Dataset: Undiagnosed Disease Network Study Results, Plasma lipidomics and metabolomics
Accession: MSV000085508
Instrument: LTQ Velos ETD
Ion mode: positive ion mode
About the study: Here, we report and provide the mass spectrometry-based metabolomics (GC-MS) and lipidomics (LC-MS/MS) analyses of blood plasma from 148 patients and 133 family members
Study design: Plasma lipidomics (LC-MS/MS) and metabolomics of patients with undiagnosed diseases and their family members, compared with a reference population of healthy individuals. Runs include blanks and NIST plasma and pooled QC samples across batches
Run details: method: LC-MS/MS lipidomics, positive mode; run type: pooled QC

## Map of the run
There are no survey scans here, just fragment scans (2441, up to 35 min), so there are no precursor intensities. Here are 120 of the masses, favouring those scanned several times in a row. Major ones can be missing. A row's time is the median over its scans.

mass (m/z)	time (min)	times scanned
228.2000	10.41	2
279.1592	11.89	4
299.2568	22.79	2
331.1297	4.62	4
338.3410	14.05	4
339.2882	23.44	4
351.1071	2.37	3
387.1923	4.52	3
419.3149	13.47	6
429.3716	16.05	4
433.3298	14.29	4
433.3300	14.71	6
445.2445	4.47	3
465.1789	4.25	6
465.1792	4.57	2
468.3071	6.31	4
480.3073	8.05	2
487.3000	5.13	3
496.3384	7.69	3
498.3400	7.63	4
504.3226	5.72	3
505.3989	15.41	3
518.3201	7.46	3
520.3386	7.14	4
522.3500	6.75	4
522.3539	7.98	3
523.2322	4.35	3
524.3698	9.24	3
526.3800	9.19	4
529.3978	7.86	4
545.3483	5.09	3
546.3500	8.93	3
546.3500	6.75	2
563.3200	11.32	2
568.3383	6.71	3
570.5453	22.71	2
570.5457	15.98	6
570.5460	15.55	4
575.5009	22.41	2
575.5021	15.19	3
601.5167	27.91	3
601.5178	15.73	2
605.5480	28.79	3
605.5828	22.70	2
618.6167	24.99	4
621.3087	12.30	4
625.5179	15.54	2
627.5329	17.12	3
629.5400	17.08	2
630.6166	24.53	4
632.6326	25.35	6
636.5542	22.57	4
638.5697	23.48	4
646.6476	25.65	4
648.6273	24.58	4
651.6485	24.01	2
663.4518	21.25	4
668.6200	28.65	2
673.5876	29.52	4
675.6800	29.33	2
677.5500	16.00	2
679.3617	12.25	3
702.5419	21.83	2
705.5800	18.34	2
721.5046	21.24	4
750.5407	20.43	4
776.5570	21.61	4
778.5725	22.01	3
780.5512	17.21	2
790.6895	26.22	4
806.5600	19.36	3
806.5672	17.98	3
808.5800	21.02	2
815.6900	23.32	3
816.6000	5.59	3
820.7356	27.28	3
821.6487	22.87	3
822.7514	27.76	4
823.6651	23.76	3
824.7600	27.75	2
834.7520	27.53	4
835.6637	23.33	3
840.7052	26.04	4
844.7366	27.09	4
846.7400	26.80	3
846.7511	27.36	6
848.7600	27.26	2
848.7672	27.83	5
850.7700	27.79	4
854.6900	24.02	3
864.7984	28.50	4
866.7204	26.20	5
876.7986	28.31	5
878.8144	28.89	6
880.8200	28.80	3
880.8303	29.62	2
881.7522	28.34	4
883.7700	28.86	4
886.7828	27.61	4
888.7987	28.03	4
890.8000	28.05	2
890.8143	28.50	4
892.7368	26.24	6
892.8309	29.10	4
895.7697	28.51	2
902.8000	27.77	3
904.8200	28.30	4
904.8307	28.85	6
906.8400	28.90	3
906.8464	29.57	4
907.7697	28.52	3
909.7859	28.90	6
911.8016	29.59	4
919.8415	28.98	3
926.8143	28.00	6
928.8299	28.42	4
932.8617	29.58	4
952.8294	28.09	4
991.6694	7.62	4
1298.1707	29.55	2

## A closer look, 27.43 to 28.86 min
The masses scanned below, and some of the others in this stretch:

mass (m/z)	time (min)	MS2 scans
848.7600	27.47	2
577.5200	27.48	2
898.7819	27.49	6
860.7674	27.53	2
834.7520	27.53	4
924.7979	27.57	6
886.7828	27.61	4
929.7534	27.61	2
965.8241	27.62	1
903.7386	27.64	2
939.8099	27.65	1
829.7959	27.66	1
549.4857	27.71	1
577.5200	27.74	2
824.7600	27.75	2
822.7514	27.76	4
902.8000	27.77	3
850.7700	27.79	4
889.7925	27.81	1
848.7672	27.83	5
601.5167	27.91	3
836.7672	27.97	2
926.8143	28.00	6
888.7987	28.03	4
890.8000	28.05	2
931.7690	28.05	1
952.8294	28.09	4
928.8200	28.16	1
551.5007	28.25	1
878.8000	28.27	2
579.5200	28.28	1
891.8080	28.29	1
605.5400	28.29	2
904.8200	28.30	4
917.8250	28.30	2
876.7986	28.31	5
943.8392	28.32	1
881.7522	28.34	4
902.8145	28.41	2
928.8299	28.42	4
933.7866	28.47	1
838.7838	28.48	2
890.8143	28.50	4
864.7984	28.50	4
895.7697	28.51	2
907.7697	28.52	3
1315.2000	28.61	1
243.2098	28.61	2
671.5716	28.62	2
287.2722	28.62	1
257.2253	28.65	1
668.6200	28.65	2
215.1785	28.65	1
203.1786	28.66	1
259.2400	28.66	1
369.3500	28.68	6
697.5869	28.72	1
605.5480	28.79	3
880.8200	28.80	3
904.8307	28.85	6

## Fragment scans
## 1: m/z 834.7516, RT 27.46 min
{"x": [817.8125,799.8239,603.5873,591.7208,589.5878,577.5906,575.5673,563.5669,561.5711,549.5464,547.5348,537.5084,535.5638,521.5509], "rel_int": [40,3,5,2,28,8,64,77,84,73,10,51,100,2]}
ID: Ion formula probably C52H100NO6+. This scan alone may not settle the call.

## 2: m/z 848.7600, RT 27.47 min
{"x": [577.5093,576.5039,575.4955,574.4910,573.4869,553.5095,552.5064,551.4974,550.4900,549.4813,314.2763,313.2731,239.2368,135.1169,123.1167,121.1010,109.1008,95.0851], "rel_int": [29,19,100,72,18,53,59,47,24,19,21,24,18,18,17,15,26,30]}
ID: Ion formula C53H100NO6+; adduct and structure open. The selected precursor is its M+2 isotope peak.

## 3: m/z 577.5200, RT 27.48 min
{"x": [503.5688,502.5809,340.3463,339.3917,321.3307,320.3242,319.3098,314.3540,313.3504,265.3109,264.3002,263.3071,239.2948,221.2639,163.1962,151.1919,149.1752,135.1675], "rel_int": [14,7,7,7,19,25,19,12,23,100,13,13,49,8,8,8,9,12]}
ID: Ion formula C37H69O4+; adduct and structure open. This scan alone may not settle the call.

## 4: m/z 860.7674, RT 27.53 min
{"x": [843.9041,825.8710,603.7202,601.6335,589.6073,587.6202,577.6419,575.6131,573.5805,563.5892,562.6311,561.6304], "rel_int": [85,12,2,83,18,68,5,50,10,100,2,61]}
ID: Ion formula probably C54H102NO6+.

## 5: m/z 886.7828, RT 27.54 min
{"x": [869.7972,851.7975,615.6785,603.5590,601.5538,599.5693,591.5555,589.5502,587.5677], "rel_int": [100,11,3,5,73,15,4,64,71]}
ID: Ion formula probably C56H104NO6+. This scan alone may not settle the call.

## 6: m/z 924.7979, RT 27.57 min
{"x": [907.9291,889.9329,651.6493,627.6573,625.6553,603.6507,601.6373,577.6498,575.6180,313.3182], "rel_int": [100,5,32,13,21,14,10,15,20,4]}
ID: Ion formula probably C59H106NO6+.

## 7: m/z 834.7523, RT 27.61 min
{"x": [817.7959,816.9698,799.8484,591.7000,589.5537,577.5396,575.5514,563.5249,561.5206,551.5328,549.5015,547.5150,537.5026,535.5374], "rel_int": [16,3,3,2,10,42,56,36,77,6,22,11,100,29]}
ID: Ion formula probably C52H100NO6+.

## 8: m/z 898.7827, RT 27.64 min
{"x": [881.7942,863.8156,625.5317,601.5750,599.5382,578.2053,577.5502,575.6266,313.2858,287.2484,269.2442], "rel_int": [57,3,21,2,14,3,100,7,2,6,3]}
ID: Ion formula probably C57H104NO6+.

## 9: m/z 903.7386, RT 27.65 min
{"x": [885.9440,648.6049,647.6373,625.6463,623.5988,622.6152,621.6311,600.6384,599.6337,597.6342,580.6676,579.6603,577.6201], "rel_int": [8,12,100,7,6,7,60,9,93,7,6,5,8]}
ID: Ion formula C57H100NaO6+; adduct and structure open. This scan alone may not settle the call.

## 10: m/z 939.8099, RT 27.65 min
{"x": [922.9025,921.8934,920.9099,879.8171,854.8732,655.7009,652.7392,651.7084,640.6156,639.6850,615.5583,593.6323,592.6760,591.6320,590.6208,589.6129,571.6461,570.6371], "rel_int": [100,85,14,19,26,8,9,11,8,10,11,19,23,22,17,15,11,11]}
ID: Ion formula probably C59H107N2O6+. This ion alone may not settle the call.

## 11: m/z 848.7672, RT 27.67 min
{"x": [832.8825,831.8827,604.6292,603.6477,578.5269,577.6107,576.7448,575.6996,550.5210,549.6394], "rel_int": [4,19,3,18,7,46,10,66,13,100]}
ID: Ion formula C53H102NO6+; adduct and structure open. This scan alone may not settle the call.

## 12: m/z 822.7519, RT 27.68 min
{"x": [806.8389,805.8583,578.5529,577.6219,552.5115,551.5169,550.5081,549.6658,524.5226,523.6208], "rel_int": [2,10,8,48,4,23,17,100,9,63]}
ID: Ion formula C51H100NO6+; adduct and structure open. This scan alone may not settle the call.

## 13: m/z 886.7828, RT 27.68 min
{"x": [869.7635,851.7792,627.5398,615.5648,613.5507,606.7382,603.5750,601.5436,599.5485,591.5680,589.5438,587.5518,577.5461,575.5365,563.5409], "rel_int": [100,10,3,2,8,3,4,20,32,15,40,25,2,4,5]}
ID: Ion formula probably C56H104NO6+.

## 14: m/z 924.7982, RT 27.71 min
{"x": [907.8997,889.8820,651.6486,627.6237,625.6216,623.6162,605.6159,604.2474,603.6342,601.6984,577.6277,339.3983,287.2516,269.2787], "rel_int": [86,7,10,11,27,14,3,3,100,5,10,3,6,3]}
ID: Ion formula C59H106NO6+; adduct and structure open. This scan alone may not settle the call.

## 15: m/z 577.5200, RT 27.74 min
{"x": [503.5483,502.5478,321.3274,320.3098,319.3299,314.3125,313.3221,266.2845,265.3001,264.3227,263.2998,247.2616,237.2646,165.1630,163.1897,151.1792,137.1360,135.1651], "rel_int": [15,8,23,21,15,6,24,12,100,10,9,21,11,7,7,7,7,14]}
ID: Ion formula C37H69O4+; adduct and structure open. This scan alone may not settle the call.

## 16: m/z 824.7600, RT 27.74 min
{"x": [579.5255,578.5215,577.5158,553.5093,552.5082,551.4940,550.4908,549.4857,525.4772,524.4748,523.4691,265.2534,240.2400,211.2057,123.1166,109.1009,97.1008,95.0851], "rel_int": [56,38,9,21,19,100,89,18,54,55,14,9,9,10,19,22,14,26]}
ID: Ion formula probably C51H100NO6+. The selected precursor is its M+2 isotope peak.

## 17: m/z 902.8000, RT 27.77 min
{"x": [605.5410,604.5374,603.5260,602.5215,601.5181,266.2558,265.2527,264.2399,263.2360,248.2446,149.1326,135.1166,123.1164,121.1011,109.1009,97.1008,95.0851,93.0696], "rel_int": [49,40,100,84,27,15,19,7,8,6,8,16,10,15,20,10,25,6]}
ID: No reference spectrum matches. Formula: undetermined. Fragments with one fitting formula: 149.1326 C11H17+, 135.1166 C10H15+, 123.1164 C9H15+, 121.1011 C9H13+, 109.1009 C8H13+, 97.1008 C7H13+, 95.0851 C7H11+, 93.0696 C7H9+.

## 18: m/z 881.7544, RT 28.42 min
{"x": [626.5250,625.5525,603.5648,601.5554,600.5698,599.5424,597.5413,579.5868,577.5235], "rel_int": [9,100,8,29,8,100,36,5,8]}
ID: Ion formula C55H102NaO6+; adduct and structure open. This scan alone may not settle the call.

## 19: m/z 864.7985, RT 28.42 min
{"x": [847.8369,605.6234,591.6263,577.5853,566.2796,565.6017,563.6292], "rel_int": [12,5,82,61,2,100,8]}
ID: Ion formula C54H106NO6+; adduct and structure open. This scan alone may not settle the call.

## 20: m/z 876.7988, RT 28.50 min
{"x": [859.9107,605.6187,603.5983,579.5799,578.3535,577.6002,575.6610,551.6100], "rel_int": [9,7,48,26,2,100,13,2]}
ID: Ion formula probably C55H106NO6+. This scan alone may not settle the call.

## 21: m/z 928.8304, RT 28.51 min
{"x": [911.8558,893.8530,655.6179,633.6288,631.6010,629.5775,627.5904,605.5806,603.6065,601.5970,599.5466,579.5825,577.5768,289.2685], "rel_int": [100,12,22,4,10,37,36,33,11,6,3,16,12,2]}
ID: Ion formula probably C59H110NO6+. Some main peaks are unassigned, so the spectrum may be mixed.

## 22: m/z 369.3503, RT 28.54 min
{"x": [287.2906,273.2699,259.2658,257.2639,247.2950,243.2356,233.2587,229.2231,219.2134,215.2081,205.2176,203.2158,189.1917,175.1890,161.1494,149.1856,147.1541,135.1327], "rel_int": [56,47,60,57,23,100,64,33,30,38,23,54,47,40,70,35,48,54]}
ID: Ion formula C27H45+; adduct and structure open. This scan alone may not settle the call. Some main peaks are unassigned, so the spectrum may be mixed.

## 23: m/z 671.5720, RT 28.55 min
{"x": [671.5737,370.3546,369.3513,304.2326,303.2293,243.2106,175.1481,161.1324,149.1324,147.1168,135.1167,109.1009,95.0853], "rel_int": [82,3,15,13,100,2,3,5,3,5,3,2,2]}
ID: A weak lead: CE 18:2, C45H76O2, [M+Na]+.
Peaks: 671.5737 C45H76NaO2+ precursor | 369.3513 C27H45+ | 303.2293 C18H32NaO2+ | 161.1324 C12H17+ | 147.1168 C11H15+

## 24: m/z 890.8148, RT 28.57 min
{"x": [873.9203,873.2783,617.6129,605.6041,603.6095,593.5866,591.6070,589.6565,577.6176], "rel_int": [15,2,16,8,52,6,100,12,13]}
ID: Ion formula probably C56H108NO6+.

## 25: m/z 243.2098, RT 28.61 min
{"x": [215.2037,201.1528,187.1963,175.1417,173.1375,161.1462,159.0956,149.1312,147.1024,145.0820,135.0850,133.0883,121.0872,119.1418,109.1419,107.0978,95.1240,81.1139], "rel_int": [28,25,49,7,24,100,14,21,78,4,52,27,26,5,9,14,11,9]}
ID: Ion formula C18H27+; adduct and structure open. This scan alone may not settle the call. Some main peaks are unassigned, so the spectrum may be mixed.

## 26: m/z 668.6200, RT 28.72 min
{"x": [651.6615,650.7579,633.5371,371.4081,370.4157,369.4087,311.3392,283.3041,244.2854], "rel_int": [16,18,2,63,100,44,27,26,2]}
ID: Ion formula probably C41H82NO5+. This scan alone may not settle the call.

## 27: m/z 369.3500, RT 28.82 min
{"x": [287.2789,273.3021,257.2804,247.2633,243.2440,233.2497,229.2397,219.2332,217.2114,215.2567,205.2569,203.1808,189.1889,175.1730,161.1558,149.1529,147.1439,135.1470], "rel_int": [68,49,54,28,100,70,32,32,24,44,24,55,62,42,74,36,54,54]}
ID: Ion formula probably C27H45+. This scan alone may not settle the call. Some main peaks are unassigned, so the spectrum may be mixed.

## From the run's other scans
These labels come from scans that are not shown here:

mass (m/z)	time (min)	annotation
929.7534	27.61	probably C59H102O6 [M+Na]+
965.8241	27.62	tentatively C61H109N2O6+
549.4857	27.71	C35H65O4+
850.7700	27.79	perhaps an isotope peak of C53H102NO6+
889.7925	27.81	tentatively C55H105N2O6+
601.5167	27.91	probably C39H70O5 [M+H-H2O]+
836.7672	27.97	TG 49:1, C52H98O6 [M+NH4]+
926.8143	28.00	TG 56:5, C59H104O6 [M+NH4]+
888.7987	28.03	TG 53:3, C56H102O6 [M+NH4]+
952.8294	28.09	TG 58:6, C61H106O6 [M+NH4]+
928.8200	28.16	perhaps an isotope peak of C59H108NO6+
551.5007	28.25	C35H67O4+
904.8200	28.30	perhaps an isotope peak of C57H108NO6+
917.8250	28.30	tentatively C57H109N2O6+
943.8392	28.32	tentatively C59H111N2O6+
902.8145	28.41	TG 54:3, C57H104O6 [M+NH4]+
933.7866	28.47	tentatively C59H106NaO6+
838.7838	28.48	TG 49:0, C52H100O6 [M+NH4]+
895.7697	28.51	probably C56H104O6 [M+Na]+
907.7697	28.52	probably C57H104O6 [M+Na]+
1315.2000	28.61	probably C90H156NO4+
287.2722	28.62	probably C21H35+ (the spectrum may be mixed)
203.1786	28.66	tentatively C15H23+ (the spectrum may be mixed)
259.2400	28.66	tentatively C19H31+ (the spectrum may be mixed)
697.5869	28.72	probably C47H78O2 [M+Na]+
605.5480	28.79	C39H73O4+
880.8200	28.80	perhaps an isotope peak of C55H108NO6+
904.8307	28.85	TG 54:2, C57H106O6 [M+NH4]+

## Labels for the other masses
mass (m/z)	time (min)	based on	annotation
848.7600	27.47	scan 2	perhaps an isotope peak of C53H100NO6+
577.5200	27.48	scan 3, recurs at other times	probably C37H69O4+ (perhaps background, or a peak's tail)
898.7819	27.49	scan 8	tentatively C57H104NO6+
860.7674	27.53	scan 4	tentatively C54H102NO6+
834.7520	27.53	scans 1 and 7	tentatively C52H100NO6+
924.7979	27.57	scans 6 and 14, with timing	probably [M+NH4]+ of the molecule that gives 929.7534 (C59H102O6)
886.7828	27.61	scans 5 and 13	tentatively C56H104NO6+
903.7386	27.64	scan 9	probably C57H100NaO6+
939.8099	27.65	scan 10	tentatively C59H107N2O6+
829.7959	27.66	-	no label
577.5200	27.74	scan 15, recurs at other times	probably C37H69O4+ (perhaps background, or a peak's tail)
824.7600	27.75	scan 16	perhaps an isotope peak of C51H100NO6+
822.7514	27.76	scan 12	probably C51H100NO6+
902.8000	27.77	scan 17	no label
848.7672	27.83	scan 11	probably C53H102NO6+
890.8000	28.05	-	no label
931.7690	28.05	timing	probably [M+Na]+ of the molecule that gives 926.8143 (TG 56:5)
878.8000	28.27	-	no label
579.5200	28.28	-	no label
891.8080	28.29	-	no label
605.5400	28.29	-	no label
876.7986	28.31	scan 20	tentatively C55H106NO6+
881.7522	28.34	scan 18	probably C55H102NaO6+
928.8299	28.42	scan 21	tentatively C59H110NO6+ (the spectrum may be mixed)
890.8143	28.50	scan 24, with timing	probably [M+NH4]+ of the molecule that gives 895.7697 (C56H104O6)
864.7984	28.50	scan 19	probably C54H106NO6+
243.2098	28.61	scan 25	probably C18H27+ (the spectrum may be mixed)
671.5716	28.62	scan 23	tentatively CE 18:2, C45H76O2 [M+Na]+
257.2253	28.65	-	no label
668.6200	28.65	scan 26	tentatively C41H82NO5+
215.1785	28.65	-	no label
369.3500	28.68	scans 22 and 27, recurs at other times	probably C27H45+ (the spectrum may be mixed) (perhaps background, or a peak's tail)

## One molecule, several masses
- At 27.61 min, 2 masses probably come from one molecule, C59H102O6: 929.7534 [M+Na]+ and 924.7979 [M+NH4]+.
- At 28.00 min, 2 masses probably come from one molecule, TG 56:5 (C59H104O6): 926.8143 [M+NH4]+ and 931.7690 [M+Na]+.
- At 28.51 min, 2 masses probably come from one molecule, C56H104O6: 895.7697 [M+Na]+ and 890.8143 [M+NH4]+.